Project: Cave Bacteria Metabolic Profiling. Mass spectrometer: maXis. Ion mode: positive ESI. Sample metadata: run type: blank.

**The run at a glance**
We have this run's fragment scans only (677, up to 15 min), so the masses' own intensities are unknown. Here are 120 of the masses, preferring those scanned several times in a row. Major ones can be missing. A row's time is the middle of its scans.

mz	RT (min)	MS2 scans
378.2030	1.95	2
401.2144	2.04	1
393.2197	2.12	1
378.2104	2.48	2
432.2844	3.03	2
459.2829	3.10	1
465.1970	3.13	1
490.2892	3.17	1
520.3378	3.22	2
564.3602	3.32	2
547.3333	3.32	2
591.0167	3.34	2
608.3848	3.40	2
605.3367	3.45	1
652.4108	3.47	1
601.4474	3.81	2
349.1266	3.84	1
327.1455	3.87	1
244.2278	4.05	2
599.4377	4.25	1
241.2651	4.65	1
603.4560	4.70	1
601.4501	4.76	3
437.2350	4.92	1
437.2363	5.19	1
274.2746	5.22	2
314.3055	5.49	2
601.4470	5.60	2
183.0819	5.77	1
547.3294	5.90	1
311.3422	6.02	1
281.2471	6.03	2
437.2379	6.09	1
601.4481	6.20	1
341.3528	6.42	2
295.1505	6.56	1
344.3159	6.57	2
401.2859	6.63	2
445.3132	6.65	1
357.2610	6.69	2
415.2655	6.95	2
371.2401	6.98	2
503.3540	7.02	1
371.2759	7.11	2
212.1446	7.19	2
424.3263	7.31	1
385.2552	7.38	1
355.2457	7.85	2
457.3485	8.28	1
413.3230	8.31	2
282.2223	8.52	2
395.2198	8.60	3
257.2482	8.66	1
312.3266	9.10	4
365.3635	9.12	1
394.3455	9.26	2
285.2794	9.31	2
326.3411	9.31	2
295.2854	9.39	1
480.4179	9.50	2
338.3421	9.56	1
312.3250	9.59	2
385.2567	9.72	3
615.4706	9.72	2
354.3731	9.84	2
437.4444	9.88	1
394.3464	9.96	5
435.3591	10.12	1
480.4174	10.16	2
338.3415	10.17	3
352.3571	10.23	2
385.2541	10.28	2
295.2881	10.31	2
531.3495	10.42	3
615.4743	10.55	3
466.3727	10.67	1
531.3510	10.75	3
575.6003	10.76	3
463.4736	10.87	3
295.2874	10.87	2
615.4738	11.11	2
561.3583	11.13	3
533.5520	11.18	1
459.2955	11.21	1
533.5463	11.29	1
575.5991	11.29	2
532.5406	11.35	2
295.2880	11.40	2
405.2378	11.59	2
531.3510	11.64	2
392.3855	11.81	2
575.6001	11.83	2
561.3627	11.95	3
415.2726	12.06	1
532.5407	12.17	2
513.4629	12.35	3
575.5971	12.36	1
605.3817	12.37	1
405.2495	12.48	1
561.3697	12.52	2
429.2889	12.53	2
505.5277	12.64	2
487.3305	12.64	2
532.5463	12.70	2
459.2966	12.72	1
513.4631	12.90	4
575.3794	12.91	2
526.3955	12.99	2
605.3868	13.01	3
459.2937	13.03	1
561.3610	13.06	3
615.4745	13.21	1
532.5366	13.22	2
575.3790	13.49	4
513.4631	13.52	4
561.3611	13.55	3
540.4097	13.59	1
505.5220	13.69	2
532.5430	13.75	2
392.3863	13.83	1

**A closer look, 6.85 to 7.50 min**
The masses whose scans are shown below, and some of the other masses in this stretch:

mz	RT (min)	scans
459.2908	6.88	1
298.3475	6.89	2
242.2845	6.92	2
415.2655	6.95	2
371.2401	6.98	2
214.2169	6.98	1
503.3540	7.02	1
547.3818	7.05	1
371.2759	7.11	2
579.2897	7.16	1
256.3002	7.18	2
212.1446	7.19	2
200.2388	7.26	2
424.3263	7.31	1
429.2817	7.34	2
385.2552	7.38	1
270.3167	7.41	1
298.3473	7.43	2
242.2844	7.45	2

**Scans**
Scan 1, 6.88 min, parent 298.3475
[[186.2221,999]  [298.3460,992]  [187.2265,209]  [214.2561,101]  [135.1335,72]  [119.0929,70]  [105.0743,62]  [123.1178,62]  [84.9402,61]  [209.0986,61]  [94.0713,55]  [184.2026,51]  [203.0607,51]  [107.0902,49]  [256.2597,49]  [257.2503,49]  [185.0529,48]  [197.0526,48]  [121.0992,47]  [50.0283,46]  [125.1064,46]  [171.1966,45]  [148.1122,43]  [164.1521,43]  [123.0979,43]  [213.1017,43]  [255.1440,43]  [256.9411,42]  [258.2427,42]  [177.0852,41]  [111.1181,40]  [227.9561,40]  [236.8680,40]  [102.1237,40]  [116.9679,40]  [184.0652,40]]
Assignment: Tentative composition C20H44N+. Likely class: Organonitrogen compounds.
Assigned peaks: 111.1181 C8H15+; 186.2221 C12H28N+; 298.3460 precursor

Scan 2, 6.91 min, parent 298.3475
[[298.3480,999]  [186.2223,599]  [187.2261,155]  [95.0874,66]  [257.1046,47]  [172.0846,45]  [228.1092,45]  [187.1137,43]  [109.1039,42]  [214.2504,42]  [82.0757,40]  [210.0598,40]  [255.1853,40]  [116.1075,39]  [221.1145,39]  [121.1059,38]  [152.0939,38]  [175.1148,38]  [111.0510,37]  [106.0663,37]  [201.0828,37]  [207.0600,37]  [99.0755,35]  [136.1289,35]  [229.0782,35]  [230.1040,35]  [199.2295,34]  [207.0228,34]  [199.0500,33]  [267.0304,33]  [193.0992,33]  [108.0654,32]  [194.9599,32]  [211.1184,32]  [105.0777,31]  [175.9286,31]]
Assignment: Tentative composition C20H44N+. Likely class: Organonitrogen compounds.
Assigned peaks: 186.2223 C12H28N+; 298.3480 precursor

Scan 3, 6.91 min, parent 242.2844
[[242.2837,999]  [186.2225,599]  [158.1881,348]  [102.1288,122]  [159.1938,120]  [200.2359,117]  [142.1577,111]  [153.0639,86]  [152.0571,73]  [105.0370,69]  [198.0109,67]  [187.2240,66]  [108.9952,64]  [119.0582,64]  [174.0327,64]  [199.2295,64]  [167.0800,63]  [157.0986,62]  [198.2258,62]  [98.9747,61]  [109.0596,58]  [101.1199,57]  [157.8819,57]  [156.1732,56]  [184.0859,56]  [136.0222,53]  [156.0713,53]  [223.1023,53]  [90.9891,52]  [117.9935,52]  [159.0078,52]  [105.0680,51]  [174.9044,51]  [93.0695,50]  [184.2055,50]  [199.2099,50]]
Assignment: Tentative composition C16H36N+.

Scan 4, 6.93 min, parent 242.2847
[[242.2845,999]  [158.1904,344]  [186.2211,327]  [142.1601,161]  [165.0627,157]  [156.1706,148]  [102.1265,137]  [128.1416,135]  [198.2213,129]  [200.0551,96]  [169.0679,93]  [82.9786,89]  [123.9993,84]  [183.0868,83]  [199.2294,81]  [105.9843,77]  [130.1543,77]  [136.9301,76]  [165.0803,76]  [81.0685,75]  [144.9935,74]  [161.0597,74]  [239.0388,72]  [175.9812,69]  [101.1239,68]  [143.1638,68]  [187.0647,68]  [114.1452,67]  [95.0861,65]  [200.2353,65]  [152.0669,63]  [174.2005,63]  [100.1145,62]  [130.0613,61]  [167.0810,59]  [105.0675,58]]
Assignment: Tentative composition C16H36N+.

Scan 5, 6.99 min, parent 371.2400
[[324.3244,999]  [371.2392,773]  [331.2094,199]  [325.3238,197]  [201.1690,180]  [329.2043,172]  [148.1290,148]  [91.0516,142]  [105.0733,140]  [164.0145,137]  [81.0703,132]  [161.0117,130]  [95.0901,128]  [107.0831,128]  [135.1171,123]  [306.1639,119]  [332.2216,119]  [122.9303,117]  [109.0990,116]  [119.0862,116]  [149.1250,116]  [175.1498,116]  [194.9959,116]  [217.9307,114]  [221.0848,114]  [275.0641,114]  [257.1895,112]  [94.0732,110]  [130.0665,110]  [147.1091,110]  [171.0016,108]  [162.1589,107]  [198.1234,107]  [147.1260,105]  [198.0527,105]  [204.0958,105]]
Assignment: Low-mass fragments fit 162.1589 C7H20N3O+, 147.1260 C5H15N4O+. Formula: undetermined. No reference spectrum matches.

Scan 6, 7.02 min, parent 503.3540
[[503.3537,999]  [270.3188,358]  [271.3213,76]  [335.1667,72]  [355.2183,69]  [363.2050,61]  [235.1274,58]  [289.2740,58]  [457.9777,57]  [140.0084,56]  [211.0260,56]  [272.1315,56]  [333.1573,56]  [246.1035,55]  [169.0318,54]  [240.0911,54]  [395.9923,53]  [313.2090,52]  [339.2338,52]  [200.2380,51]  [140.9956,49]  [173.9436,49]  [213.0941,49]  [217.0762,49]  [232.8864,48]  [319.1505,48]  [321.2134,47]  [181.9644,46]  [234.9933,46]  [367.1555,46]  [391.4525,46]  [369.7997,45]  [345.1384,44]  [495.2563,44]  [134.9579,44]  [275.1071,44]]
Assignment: Tentative composition C25H52NaO8+. Another ion of the same compound would help confirm this.

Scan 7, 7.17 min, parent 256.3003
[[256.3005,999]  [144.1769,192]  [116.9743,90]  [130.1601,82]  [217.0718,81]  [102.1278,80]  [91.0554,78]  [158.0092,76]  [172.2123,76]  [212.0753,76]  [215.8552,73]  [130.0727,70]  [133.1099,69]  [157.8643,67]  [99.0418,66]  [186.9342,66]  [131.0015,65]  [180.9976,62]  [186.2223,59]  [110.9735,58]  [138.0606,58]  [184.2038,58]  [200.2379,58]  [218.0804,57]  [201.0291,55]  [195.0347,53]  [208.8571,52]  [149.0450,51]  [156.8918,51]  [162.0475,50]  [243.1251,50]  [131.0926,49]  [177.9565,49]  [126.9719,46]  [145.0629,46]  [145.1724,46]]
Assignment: Low-mass fragments fit 130.1601 C8H20N+, 102.1278 C6H16N+. Formula: undetermined. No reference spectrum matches.

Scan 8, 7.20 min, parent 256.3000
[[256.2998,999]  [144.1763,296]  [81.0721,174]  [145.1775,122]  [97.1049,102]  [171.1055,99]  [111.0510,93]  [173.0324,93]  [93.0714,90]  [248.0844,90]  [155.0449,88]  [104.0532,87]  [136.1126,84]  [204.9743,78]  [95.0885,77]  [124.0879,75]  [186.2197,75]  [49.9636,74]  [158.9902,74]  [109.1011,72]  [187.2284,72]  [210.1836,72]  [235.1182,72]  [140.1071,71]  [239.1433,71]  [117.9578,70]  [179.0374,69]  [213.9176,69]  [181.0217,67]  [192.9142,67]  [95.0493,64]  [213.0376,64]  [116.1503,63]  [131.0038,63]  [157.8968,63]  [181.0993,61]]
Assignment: Tentative composition C17H38N+.

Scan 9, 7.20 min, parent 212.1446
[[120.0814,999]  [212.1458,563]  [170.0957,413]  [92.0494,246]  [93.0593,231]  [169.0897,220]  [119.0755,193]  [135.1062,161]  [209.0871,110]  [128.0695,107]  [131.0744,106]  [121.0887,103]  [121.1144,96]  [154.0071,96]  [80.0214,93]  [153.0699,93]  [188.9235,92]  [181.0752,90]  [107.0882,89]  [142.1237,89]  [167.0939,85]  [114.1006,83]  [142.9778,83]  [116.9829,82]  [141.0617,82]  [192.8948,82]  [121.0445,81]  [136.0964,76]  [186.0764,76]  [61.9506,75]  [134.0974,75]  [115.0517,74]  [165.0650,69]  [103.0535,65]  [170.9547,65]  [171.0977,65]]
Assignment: Tentative composition C15H18N+.
Assigned peaks: 92.0494 C6H6N+; 103.0535 C8H7+; 120.0814 C8H10N+ (C7H8 lost); 134.0974 C9H12N+ (C6H6 lost); 153.0699 C12H9+ (C3H9N lost); 170.0957 C12H12N+ (C3H6 lost); 212.1458 precursor

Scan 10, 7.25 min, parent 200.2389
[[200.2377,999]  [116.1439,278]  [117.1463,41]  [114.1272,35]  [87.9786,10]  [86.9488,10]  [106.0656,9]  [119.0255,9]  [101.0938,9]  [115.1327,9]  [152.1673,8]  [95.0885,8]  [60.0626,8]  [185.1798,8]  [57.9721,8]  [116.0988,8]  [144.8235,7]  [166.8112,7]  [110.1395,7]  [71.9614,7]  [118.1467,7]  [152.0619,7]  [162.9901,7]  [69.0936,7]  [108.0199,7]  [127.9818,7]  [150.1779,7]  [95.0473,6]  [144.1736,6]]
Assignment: Low-mass fragments fit 116.1439 C7H18N+, 114.1272 C7H16N+. Formula candidates: C13H30N+, score 0.16. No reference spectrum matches.

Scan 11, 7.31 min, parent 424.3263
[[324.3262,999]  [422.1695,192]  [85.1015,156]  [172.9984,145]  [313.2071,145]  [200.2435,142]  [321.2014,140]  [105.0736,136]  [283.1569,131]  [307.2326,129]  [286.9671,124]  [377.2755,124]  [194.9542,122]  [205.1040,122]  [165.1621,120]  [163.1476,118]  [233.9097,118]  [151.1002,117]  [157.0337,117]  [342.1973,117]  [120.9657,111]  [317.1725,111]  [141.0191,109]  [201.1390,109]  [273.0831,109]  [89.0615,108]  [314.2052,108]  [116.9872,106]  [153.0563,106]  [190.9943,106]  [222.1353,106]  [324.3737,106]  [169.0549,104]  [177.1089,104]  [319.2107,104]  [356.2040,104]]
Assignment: Low-mass fragments fit 89.0615 C4H9O2+, 85.1015 C6H13+. Formula: undetermined. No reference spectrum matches.

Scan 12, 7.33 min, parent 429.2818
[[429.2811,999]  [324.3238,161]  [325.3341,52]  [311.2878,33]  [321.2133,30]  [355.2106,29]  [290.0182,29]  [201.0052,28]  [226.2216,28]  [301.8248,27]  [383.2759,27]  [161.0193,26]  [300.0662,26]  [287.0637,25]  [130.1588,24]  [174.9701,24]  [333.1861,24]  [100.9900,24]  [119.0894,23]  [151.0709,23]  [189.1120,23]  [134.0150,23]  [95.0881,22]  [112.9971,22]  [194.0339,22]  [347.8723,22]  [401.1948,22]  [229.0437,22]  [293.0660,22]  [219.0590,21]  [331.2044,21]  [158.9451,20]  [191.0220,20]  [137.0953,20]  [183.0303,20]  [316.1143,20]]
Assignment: Precursor loses CH2O2 to 383.2759. Low-mass fragments fit 130.1588 C8H20N+. Formula: undetermined. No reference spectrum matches.

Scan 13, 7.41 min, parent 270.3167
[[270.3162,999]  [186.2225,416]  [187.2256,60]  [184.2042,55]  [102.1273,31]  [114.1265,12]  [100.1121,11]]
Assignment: The ion is C18H40N+. Likely class: Organonitrogen compounds.
Assigned peaks: 102.1273 C6H16N+; 184.2042 C12H26N+ (C6H14 lost); 186.2225 C12H28N+ (C6H12 lost); 270.3162 precursor

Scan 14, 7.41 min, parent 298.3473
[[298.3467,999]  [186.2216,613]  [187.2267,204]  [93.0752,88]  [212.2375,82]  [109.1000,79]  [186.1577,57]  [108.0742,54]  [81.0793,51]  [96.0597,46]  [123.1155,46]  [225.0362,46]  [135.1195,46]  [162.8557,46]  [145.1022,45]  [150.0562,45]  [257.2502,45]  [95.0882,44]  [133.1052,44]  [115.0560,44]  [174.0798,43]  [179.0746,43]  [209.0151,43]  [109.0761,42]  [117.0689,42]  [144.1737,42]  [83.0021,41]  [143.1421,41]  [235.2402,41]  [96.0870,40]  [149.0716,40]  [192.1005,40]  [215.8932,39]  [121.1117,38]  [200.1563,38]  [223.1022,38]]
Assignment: Tentative composition C20H44N+. Likely class: Organonitrogen compounds.
Assigned peaks: 144.1737 C9H22N+; 186.2216 C12H28N+; 212.2375 C14H30N+ (C6H14 lost); 298.3467 precursor

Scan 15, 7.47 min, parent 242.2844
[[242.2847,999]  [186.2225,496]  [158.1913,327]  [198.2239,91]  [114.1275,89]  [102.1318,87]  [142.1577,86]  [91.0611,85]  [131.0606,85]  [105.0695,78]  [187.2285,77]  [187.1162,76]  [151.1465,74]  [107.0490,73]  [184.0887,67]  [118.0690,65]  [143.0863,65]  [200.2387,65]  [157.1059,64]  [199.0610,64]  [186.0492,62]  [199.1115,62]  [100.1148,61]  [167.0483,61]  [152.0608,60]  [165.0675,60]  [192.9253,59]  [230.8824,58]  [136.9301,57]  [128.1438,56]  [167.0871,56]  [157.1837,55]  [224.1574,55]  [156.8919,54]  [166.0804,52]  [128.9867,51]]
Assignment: The ion is C16H36N+.

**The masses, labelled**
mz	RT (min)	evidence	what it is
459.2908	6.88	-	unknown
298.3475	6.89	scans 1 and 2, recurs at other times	tentatively C20H44N+ (perhaps background, or a peak's tail)
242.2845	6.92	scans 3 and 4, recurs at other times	tentatively C16H36N+ (perhaps background, or a peak's tail)
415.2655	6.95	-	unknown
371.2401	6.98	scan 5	unknown
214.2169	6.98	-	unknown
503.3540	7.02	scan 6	tentatively C25H52NaO8+
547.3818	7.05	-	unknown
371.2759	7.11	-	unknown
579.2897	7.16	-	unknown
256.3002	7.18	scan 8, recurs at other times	tentatively C17H38N+ (perhaps background, or a peak's tail)
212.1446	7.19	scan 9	tentatively C15H18N+
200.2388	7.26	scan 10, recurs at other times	unknown (perhaps background, or a peak's tail)
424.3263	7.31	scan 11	unknown
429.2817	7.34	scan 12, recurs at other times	unknown (perhaps background, or a peak's tail)
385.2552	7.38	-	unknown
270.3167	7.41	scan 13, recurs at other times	C18H40N+ (perhaps background, or a peak's tail)
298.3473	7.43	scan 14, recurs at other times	tentatively C20H44N+ (perhaps background, or a peak's tail)
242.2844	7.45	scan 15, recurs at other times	probably C16H36N+ (perhaps background, or a peak's tail)